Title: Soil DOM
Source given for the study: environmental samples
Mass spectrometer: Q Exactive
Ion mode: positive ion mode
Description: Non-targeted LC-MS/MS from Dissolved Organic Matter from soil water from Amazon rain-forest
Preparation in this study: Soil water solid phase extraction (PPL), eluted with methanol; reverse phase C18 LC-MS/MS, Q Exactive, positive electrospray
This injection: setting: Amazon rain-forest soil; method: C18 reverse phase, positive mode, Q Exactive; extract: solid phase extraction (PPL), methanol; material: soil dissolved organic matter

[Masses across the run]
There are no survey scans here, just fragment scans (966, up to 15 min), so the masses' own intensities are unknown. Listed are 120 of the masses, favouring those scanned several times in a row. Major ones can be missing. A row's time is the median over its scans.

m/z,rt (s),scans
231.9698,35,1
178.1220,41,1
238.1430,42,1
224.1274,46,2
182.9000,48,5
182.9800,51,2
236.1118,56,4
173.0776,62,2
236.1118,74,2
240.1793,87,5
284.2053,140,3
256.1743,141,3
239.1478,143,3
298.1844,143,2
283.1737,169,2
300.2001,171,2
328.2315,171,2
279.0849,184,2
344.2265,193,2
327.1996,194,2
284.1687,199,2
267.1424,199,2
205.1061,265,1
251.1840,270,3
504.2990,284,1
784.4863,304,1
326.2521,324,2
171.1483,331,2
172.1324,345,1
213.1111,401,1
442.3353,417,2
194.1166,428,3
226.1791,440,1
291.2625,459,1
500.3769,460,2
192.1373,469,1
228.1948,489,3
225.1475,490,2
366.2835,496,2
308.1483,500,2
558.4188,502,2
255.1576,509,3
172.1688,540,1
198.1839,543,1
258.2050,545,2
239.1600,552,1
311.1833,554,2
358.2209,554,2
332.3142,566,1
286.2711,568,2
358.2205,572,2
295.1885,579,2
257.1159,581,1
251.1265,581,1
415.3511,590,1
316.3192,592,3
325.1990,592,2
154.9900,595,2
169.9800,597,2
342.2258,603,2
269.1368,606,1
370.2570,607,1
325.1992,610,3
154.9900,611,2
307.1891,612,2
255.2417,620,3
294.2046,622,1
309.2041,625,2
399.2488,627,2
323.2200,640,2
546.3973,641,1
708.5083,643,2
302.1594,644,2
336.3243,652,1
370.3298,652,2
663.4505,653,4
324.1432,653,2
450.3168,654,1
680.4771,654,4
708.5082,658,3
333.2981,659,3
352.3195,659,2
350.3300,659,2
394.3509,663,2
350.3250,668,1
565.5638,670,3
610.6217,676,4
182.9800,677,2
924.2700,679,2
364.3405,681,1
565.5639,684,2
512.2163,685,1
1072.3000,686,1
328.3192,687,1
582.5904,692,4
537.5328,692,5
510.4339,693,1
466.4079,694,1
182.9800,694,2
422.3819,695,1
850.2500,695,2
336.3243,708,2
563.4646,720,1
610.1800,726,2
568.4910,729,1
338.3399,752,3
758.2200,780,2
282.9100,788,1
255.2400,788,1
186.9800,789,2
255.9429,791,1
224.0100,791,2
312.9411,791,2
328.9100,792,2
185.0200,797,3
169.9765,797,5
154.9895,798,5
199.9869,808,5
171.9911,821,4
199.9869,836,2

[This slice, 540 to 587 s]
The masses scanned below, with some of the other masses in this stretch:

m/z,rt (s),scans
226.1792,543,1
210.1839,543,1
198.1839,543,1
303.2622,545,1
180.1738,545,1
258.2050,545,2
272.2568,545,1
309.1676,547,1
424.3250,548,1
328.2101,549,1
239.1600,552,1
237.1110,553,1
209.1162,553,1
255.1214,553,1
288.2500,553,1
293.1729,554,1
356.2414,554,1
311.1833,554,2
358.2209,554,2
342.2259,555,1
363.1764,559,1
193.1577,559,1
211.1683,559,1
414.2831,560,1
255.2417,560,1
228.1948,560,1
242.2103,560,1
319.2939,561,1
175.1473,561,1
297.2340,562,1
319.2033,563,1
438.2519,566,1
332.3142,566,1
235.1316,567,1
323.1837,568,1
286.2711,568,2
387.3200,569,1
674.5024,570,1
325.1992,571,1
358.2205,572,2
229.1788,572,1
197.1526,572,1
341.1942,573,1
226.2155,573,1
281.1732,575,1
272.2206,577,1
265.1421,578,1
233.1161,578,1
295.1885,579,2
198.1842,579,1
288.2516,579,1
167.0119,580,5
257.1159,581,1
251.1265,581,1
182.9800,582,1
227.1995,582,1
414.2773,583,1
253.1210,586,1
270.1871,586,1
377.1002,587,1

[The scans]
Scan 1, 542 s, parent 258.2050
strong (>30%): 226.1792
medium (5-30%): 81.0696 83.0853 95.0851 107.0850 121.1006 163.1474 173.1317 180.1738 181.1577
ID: Composition C14H28NO3+; not identified further. (p = 1.00).
Peaks:
  81.0696 = C6H9+
  83.0853 = C6H11+
  95.0851 = C7H11+
  107.0850 = C8H11+
  121.1006 = C9H13+
  163.1474 = C12H19+
  173.1317 = C13H17+
  180.1738 = C12H22N+ loss of C2H6O3
  181.1577 = C12H21O+ loss of C2H7NO2
  226.1792 = C13H24NO2+ loss of CH4O

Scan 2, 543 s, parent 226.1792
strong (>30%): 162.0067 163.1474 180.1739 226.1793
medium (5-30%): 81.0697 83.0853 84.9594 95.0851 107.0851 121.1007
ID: Composition C13H24NO2+; not identified further. (p = 1.00).
Peaks:
  81.0697 = C6H9+
  83.0853 = C6H11+
  95.0851 = C7H11+
  107.0851 = C8H11+
  121.1007 = C9H13+
  163.1474 = C12H19+ loss of CH5NO2
  180.1739 = C12H22N+ loss of CH2O2
  226.1793 = C13H24NO2+ (precursor)
Candidates, with the chance of each:
  13-amino-13-oxotridecanoic acid, NC(=O)CCCCCCCCCCCC(=O)O as [M+H-H2O]+ (in silico) 7%
  12-cyanododecanoic acid, N#CCCCCCCCCCCCC(=O)O as [M+H]+ 4%
  other 89%

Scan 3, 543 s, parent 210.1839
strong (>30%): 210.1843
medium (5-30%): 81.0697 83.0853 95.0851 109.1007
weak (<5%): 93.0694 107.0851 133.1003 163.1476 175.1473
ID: Composition C13H24NO+; not identified further. (p = 1.00).
Peaks:
  81.0697 = C6H9+
  83.0853 = C6H11+
  93.0694 = C7H9+
  95.0851 = C7H11+
  107.0851 = C8H11+
  109.1007 = C8H13+
  133.1003 = C10H13+
  163.1476 = C12H19+ loss of CH5NO
  175.1473 = C13H19+ loss of H2O + NH3
  210.1843 = C13H24NO+ (precursor)

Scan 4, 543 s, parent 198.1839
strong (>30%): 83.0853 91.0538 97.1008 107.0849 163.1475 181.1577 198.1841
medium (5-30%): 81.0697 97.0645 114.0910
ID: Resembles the [M+H-H2O]+ spectrum of 3-hydroxylauric acid (CCCCCCCCCC(O)CC(=O)O, m/z 199.1693); the precursor differs by +HN -O. Ion formula C12H24NO+. Likely change: O replaced by NH (such as acid to amide). The link is tentative.
Peaks:
  81.0697 = C6H9+
  83.0853 = C6H11+
  97.0645 = C6H9O+
  97.1008 = C7H13+
  107.0849 = C8H11+
  114.0910 = C6H12NO+ loss of C6H12
  163.1475 = C12H19+ loss of H2O + NH3
  181.1577 = C12H21O+ loss of NH3
  198.1841 = C12H24NO+ (precursor)

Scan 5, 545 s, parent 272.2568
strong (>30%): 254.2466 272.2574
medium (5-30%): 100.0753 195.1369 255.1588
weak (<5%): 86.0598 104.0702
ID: C16H34NO2+; most likely C16H33NO2 as [M+H]+. No structure assigned. (p = 0.79).
Peaks:
  86.0598 = C4H8NO+
  100.0753 = C5H10NO+
  104.0702 = C4H10NO2+
  254.2466 = C16H32NO+ loss of H2O
  272.2574 = C16H34NO2+ (precursor)
Candidates for C16H33NO2 [M+H]+, with the chance of each:
  CCCCCCCCCCCCN1CCOC(O)C1 (in silico) 11%
  other 89%

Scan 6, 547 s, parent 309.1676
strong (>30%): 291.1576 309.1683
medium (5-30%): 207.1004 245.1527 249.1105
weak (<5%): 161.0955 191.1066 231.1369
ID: C17H25O5+; most likely C17H24O5 as [M+H]+. No structure assigned. (p = 0.99).
Peaks:
  161.0955 = C11H13O+
  191.1066 = C12H15O2+
  207.1004 = C12H15O3+
  231.1369 = C15H19O2+ loss of C2H6O3
  245.1527 = C16H21O2+ loss of CH2O2 + H2O
  249.1105 = C14H17O4+ loss of C3H8O
  291.1576 = C17H23O4+ loss of H2O
  309.1683 = C17H25O5+ (precursor)

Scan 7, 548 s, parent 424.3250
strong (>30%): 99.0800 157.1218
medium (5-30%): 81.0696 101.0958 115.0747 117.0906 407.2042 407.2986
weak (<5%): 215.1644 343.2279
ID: Tentatively C=CCOCC(C)OCC(C)OCC(C)OCC(C)OCC(C)OCC(C)O (C21H42O7, [M+NH4]+). (p = 0.62). Likely class: Organooxygen compounds.
Peaks:
  81.0696 = C6H9+
  99.0800 = C6H11O+
  101.0958 = C6H13O+
  115.0747 = C6H11O2+
  117.0906 = C6H13O2+
  157.1218 = C9H17O2+
  407.2986 = C21H43O7+ loss of NH3
Candidates for C21H42O7 [M+NH4]+, with the chance of each:
  C=CCOCC(C)OCC(C)OCC(C)OCC(C)OCC(C)OCC(C)O 62%
  other 38%

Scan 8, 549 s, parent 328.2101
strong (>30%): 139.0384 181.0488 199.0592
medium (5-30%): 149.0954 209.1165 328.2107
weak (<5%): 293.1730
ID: C17H30NO5+; most likely C17H26O5 as [M+NH4]+. No structure assigned. (p = 0.87).
Peaks:
  139.0384 = C7H7O3+
  149.0954 = C10H13O+
  199.0592 = C9H11O5+
  209.1165 = C12H17O3+
  293.1730 = C17H25O4+ loss of H2O + NH3
  328.2107 = C17H30NO5+ (precursor)

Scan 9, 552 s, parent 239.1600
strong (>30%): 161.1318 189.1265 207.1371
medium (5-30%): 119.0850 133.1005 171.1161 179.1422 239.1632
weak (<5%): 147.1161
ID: Composition C14H23O3+; not identified further. (p = 0.91).
Peaks:
  119.0850 = C9H11+
  133.1005 = C10H13+
  147.1161 = C11H15+ loss of C3H8O3
  161.1318 = C12H17+ loss of C2H6O3
  171.1161 = C13H15+
  179.1422 = C12H19O+ loss of C2H4O2
  189.1265 = C13H17O+
  207.1371 = C13H19O2+ loss of CH4O
  239.1632 = C14H23O3+ (precursor)

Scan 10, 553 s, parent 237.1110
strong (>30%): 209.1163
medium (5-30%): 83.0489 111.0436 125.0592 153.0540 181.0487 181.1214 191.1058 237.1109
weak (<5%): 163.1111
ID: Composition C13H17O4+; not identified further. (p = 0.99).
Peaks:
  83.0489 = C5H7O+
  111.0436 = C6H7O2+
  125.0592 = C7H9O2+
  153.0540 = C8H9O3+ loss of C5H8O
  163.1111 = C11H15O+ loss of C2H2O3
  181.0487 = C9H9O4+ loss of C4H8
  181.1214 = C11H17O2+ loss of C2O2
  191.1058 = C12H15O2+ loss of CH2O2
  209.1163 = C12H17O3+ loss of CO
  237.1109 = C13H17O4+ (precursor)

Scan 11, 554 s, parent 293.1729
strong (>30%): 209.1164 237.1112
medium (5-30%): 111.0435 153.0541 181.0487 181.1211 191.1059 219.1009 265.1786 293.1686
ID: Comes out with scan 8, and the two masses fit one molecule, C17H26O5, as [M+NH4]+ there and [M+H-H2O]+ here. The ion is then C17H25O4+.
Peaks:
  111.0435 = C6H7O2+
  153.0541 = C8H9O3+
  181.0487 = C9H9O4+
  181.1211 = C11H17O2+
  191.1059 = C12H15O2+
  209.1164 = C12H17O3+ loss of C5H8O
  219.1009 = C13H15O3+ loss of C4H10O
  237.1112 = C13H17O4+ loss of C4H8
  265.1786 = C16H25O3+ loss of CO

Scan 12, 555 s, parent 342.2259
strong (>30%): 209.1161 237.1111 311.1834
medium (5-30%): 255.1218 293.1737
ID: C18H32NO5+; most likely C18H28O5 as [M+NH4]+. No structure assigned. (p = 0.85).
Peaks:
  209.1161 = C12H17O3+
  255.1218 = C13H19O5+ loss of C5H13N
  293.1737 = C17H25O4+
  311.1834 = C17H27O5+ loss of CH5N

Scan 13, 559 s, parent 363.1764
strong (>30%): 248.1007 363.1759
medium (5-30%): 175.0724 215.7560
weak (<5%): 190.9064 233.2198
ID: Ion formula probably C18H28NaO6+. (p = 0.73).
Peaks:
  175.0724 = C9H12NaO2+
  248.1007 = C12H17NaO4+•
  363.1759 = C18H28NaO6+ (precursor)

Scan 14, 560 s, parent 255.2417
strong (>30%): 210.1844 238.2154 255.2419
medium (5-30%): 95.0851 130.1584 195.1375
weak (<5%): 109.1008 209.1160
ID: Composition C15H31N2O+; not identified further. (p = 0.99).
Peaks:
  95.0851 = C7H11+
  109.1008 = C8H13+
  130.1584 = C8H20N+
  210.1844 = C13H24NO+ loss of C2H7N
  238.2154 = C15H28NO+ loss of NH3
  255.2419 = C15H31N2O+ (precursor)

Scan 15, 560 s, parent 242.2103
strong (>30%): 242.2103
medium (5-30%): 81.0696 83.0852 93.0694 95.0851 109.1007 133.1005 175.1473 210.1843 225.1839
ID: Composition C14H28NO2+; not identified further. (p = 1.00).
Peaks:
  81.0696 = C6H9+
  83.0852 = C6H11+
  93.0694 = C7H9+
  95.0851 = C7H11+
  109.1007 = C8H13+
  133.1005 = C10H13+
  175.1473 = C13H19+
  210.1843 = C13H24NO+ loss of CH4O
  225.1839 = C14H25O2+ loss of NH3
  242.2103 = C14H28NO2+ (precursor)

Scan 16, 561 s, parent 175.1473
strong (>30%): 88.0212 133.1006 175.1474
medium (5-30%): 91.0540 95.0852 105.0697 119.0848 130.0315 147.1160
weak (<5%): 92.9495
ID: Composition C13H19+; not identified further. May be an in-source fragment. (p = 1.00).
Peaks:
  91.0540 = C7H7+ loss of C6H12
  95.0852 = C7H11+ loss of C6H8
  105.0697 = C8H9+ loss of C5H10
  119.0848 = C9H11+ loss of C4H8
  133.1006 = C10H13+ loss of C3H6
  147.1160 = C11H15+ loss of C2H4
  175.1474 = C13H19+ (precursor)

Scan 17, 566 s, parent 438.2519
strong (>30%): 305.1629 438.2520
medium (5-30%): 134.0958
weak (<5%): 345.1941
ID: C29H32N3O+; most likely C29H31N3O as [M+H]+. No structure assigned. (p = 0.91).
Peaks:
  134.0958 = C9H12N+
  305.1629 = C20H21N2O+
  345.1941 = C23H25N2O+ loss of C6H7N
  438.2520 = C29H32N3O+ (precursor)

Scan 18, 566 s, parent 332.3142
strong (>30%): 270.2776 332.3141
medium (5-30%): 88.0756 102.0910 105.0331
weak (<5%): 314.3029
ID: C19H42NO3+; most likely C19H41NO3 as [M+H]+. No structure assigned. (p = 0.87).
Peaks:
  88.0756 = C4H10NO+
  102.0910 = C5H12NO+
  270.2776 = C17H36NO+ loss of C2H6O2
  332.3141 = C19H42NO3+ (precursor)
Candidates for C19H41NO3 [M+H]+, with the chance of each:
  CCCCCCCCCCCCCN(CCO)CCOCCO (in silico) 20%
  other 80%

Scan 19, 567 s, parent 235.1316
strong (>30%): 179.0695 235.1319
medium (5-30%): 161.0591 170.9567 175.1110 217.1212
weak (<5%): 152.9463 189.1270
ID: Composition C14H19O3+; not identified further. (p = 1.00).
Peaks:
  161.0591 = C10H9O2+ loss of C4H10O
  175.1110 = C12H15O+ loss of C2H4O2
  179.0695 = C10H11O3+ loss of C4H8
  189.1270 = C13H17O+ loss of CH2O2
  217.1212 = C14H17O2+ loss of H2O
  235.1319 = C14H19O3+ (precursor)

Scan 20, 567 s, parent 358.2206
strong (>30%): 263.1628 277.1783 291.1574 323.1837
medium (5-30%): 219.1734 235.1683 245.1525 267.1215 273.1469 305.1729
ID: C18H32NO6+; most likely C18H28O6 as [M+NH4]+. No structure assigned. (p = 1.00).
Peaks:
  219.1734 = C15H23O+
  235.1683 = C15H23O2+
  245.1525 = C16H21O2+
  263.1628 = C16H23O3+
  273.1469 = C17H21O3+
  277.1783 = C17H25O3+
  291.1574 = C17H23O4+
  305.1729 = C18H25O4+ loss of 2 H2O + NH3
  323.1837 = C18H27O5+ loss of H2O + NH3

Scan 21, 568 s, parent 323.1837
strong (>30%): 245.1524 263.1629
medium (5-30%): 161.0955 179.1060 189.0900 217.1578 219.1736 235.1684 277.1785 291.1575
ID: Comes out with scan 20, and the two masses fit one molecule, C18H28O6, as [M+NH4]+ there and [M+H-H2O]+ here. So this ion is probably C18H27O5+.
Peaks:
  161.0955 = C11H13O+
  179.1060 = C11H15O2+
  189.0900 = C12H13O2+
  217.1578 = C15H21O+
  219.1736 = C15H23O+
  235.1684 = C15H23O2+ loss of C3H4O3
  245.1524 = C16H21O2+ loss of C2H6O3
  263.1629 = C16H23O3+ loss of C2H4O2
  277.1785 = C17H25O3+ loss of CH2O2
  291.1575 = C17H23O4+ loss of CH4O

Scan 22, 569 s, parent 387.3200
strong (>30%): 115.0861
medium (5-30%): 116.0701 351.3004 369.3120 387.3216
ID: [M+H]+ of C21H42N2O4; a weak lead is 3-hydroxyhexadecanoyl ornithine, CCCCCCCCCCCCCC(O)CC(=O)NC(CCCN)C(=O)O or something close to it. (p = 0.62).
Peaks:
  115.0861 = C5H11N2O+
  116.0701 = C5H10NO2+
  387.3216 = C21H43N2O4+ (precursor)

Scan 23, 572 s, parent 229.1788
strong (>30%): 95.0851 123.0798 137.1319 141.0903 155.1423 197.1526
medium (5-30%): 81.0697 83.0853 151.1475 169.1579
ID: C13H25O3+; most likely C13H24O3 as [M+H]+. No structure assigned. (p = 0.99).
Peaks:
  81.0697 = C6H9+
  83.0853 = C6H11+
  95.0851 = C7H11+
  123.0798 = C8H11O+
  137.1319 = C10H17+ loss of C3H8O3
  141.0903 = C8H13O2+ loss of C5H12O
  151.1475 = C11H19+ loss of C2H6O3
  155.1423 = C10H19O+ loss of C3H6O2
  169.1579 = C11H21O+ loss of C2H4O2
  197.1526 = C12H21O2+ loss of CH4O

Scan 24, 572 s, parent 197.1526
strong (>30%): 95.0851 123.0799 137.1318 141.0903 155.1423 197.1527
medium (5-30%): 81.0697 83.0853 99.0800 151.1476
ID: Composition C12H21O2+; not identified further. (p = 1.00).
Peaks:
  81.0697 = C6H9+
  83.0853 = C6H11+
  95.0851 = C7H11+
  99.0800 = C6H11O+ loss of C6H10O
  123.0799 = C8H11O+ loss of C4H10O
  137.1318 = C10H17+ loss of C2H4O2
  141.0903 = C8H13O2+ loss of C4H8
  151.1476 = C11H19+ loss of CH2O2
  155.1423 = C10H19O+ loss of C2H2O
  197.1527 = C12H21O2+ (precursor)

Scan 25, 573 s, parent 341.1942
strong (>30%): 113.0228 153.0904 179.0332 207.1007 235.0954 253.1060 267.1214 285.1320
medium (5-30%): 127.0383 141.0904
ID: Composition C18H29O6+; not identified further. (p = 0.91).
Peaks:
  113.0228 = C5H5O3+
  127.0383 = C6H7O3+
  141.0904 = C8H13O2+
  153.0904 = C9H13O2+
  179.0332 = C9H7O4+
  207.1007 = C12H15O3+
  253.1060 = C13H17O5+ loss of C5H12O
  267.1214 = C14H19O5+ loss of C4H10O
  285.1320 = C14H21O6+ loss of C4H8

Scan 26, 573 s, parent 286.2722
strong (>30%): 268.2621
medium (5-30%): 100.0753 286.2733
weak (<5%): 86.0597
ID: C17H36NO2+; most likely C17H35NO2 as [M+H]+. No structure assigned. (p = 0.89).
Peaks:
  86.0597 = C4H8NO+
  100.0753 = C5H10NO+
  268.2621 = C17H34NO+ loss of H2O
  286.2733 = C17H36NO2+ (precursor)

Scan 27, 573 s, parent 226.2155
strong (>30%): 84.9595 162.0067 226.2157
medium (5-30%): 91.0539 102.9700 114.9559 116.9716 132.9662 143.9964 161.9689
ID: Ion formula probably C14H28NO+. This ion alone may not settle the call. Some main peaks are unassigned, so the spectrum may be mixed.

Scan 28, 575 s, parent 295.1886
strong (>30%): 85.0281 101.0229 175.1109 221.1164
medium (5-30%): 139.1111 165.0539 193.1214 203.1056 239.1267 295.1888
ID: C17H27O4+; most likely C17H26O4 as [M+H]+. No structure assigned. (p = 0.87).
Peaks:
  85.0281 = C4H5O2+
  101.0229 = C4H5O3+
  139.1111 = C9H15O+
  165.0539 = C9H9O3+
  175.1109 = C12H15O+
  193.1214 = C12H17O2+
  221.1164 = C13H17O3+ loss of C4H10O
  239.1267 = C13H19O4+ loss of C4H8
  295.1888 = C17H27O4+ (precursor)

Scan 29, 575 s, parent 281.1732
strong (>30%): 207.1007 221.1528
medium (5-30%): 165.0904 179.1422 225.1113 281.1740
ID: C16H25O4+; most likely C16H24O4 as [M+H]+. No structure assigned. (p = 0.87).
Peaks:
  165.0904 = C10H13O2+
  179.1422 = C12H19O+
  207.1007 = C12H15O3+ loss of C4H10O
  221.1528 = C14H21O2+ loss of C2H4O2
  225.1113 = C12H17O4+ loss of C4H8
  281.1740 = C16H25O4+ (precursor)

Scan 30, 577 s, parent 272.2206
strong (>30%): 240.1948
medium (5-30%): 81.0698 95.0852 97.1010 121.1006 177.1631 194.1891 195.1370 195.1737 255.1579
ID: C15H30NO3+; most likely C15H29NO3 as [M+H]+. No structure assigned. (p = 0.97).
Peaks:
  81.0698 = C6H9+
  95.0852 = C7H11+
  97.1010 = C7H13+
  121.1006 = C9H13+
  177.1631 = C13H21+
  194.1891 = C13H24N+ loss of C2H6O3
  195.1370 = C12H19O2+
  195.1737 = C13H23O+ loss of C2H7NO2
  240.1948 = C14H26NO2+ loss of CH4O

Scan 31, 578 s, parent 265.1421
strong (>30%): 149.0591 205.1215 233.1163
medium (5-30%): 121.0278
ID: Composition C15H21O4+; not identified further. (p = 1.00).
Peaks:
  121.0278 = C7H5O2+
  149.0591 = C9H9O2+
  205.1215 = C13H17O2+ loss of C2H4O2
  233.1163 = C14H17O3+ loss of CH4O

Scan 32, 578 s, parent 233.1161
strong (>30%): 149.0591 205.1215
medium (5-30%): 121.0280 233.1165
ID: Composition C14H17O3+; not identified further. (p = 1.00). Likely class: Organooxygen compounds.
Peaks:
  121.0280 = C7H5O2+
  149.0591 = C9H9O2+ loss of C5H8O
  205.1215 = C13H17O2+ loss of CO
  233.1165 = C14H17O3+ (precursor)

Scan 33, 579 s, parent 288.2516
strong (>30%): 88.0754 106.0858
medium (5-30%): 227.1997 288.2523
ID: [M+H]+ of C16H33NO3: Lauryl diethanolamide, CCCCCCCCCCCC(=O)N(CCO)CCO, or an isomer much like it. (p = 0.99).
Peaks:
  88.0754 = C4H10NO+
  106.0858 = C4H12NO2+
  227.1997 = C14H27O2+ loss of C2H7NO
  288.2523 = C16H34NO3+ (precursor)
Candidates for C16H33NO3 [M+H]+, with the chance of each:
  Lauryl diethanolamide, CCCCCCCCCCCC(=O)N(CCO)CCO 16%
  other 84%

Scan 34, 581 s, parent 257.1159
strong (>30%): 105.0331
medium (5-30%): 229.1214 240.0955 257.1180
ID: Composition C16H17O3+; not identified further. (p = 0.99).
Peaks:
  105.0331 = C7H5O+
  229.1214 = C15H17O2+ loss of CO
  257.1180 = C16H17O3+ (precursor)

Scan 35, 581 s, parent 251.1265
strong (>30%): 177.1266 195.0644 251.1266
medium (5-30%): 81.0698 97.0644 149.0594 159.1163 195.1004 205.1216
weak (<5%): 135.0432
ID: C14H19O4+; most likely C14H18O4 as [M+H]+. No structure assigned. (p = 0.90).
Peaks:
  81.0698 = C6H9+
  97.0644 = C6H9O+
  135.0432 = C8H7O2+
  149.0594 = C9H9O2+
  159.1163 = C12H15+ loss of C2H4O4
  177.1266 = C12H17O+ loss of C2H2O3
  195.0644 = C10H11O4+ loss of C4H8
  195.1004 = C11H15O3+ loss of C3H4O
  205.1216 = C13H17O2+ loss of CH2O2
  251.1266 = C14H19O4+ (precursor)
Candidates for C14H18O4 [M+H]+, with the chance of each:
  CC1=C(C)C2(C)OC1(C)C1(C)C(=O)OC(=O)C21C 8%
  3,6-ditert-butylfuro[3,2-b]furan-2,5-dione, CC(C)(C)C1=C2OC(=O)C(C(C)(C)C)=C2OC1=O 5%
  C=CC1(C)COC(=O)C12OC(C(C)CC)=CC2=O 3%
  other 84%

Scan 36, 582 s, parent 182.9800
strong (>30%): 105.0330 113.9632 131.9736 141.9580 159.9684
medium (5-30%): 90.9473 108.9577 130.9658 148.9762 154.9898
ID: Reads as inorganic or metal-containing ion. (p = 0.80)

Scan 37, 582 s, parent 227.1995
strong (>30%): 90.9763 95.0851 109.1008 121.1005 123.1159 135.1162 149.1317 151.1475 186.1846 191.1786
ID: C14H27O2+; most likely C14H26O2 as [M+H]+. No structure assigned. (p = 0.92).
Peaks:
  95.0851 = C7H11+
  109.1008 = C8H13+
  121.1005 = C9H13+
  123.1159 = C9H15+
  149.1317 = C11H17+
  151.1475 = C11H19+ loss of C3H8O2
  191.1786 = C14H23+ loss of 2 H2O

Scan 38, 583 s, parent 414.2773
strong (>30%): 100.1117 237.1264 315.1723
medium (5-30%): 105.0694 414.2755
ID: C29H36NO+; most likely C29H35NO as [M+H]+. No structure assigned. (p = 0.98). Likely class: Benzene and substituted derivatives.
Peaks:
  100.1117 = C6H14N+
  105.0694 = C8H9+
  237.1264 = C17H17O+
  315.1723 = C23H23O+ loss of C6H13N
  414.2755 = C29H36NO+ (precursor)

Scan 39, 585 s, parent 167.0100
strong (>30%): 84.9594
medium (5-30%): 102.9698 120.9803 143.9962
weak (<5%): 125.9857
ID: Reads as calcium adduct ion (CaC3H8N2O2Na+). (p = 0.86)

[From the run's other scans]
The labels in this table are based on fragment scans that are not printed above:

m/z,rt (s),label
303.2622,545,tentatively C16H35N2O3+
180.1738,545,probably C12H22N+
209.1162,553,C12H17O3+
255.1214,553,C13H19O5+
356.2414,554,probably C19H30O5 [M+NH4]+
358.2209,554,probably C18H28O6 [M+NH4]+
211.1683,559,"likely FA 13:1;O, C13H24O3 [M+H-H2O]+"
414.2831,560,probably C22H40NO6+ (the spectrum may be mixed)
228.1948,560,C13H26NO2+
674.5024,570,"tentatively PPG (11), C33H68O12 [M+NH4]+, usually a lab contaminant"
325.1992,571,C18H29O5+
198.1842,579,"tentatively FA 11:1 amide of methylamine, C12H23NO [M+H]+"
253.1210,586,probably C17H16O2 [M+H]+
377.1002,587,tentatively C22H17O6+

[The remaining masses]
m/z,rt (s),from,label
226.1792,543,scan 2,C13H24NO2+
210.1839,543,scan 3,C13H24NO+
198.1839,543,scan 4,C12H24NO+
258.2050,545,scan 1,C14H28NO3+
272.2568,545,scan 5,probably C16H33NO2 [M+H]+
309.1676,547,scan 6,probably C17H24O5 [M+H]+
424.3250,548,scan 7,"tentatively C=CCOCC(C)OCC(C)OCC(C)OCC(C)OCC(C)OCC(C)O, C21H42O7 [M+NH4]+, usually a lab contaminant"
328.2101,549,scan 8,probably C17H26O5 [M+NH4]+
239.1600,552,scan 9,C14H23O3+
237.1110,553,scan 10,C13H17O4+
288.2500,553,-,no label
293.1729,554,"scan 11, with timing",probably [M+H-H2O]+ of the molecule that gives 328.2101 (C17H26O5)
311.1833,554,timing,probably [M+H]+ of the molecule that gives 328.2101 (C17H26O5)
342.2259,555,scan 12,probably C18H28O5 [M+NH4]+
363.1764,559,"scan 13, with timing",probably [M+Na]+ of the molecule that gives 358.2209 (C18H28O6)
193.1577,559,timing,probably [M+H-2H2O]+ of the molecule that gives 211.1683 (likely FA 13:1;O)
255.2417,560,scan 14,C15H31N2O+
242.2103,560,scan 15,C14H28NO2+
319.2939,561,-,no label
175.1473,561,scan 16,C13H19+
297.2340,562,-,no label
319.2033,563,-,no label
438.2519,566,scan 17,probably C29H31N3O [M+H]+
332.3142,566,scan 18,probably C19H41NO3 [M+H]+
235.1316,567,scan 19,C14H19O3+
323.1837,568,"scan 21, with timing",probably [M+H-H2O]+ of the molecule that gives 358.2205 (C18H28O6)
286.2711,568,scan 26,probably C17H35NO2 [M+H]+
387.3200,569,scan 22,"tentatively 3-hydroxyhexadecanoyl ornithine or an isomer, C21H42N2O4 [M+H]+"
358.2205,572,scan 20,probably C18H28O6 [M+NH4]+
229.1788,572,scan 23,probably C13H24O3 [M+H]+
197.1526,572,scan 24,C12H21O2+
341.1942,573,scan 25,C18H29O6+
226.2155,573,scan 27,tentatively C14H28NO+ (the spectrum may be mixed)
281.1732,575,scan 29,probably C16H24O4 [M+H]+
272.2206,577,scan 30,probably C15H29NO3 [M+H]+
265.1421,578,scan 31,C15H21O4+
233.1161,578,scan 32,C14H17O3+
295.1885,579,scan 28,probably C17H26O4 [M+H]+
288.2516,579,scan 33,"Lauryl diethanolamide or an isomer, C16H33NO3 [M+H]+, usually a lab contaminant"
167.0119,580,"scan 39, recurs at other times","probably a calcium adduct ion (perhaps background, or a peak's tail)"
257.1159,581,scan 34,C16H17O3+
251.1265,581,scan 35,probably C14H18O4 [M+H]+
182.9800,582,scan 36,probably an inorganic or metal-containing ion
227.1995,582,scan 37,probably C14H26O2 [M+H]+
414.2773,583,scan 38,probably C29H35NO [M+H]+
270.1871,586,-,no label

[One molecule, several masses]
- At 549 s, 3 masses probably come from one molecule, C17H26O5: 328.2101 [M+NH4]+, 311.1833 [M+H]+ and 293.1729 [M+H-H2O]+.
- At 554 s, 2 masses probably come from one molecule, C18H28O6: 358.2209 [M+NH4]+ and 363.1764 [M+Na]+.
- At 559 s, 2 masses probably come from one molecule, likely FA 13:1;O (C13H24O3): 211.1683 [M+H-H2O]+ and 193.1577 [M+H-2H2O]+.
- At 572 s, 2 masses probably come from one molecule, C18H28O6: 358.2205 [M+NH4]+ and 323.1837 [M+H-H2O]+.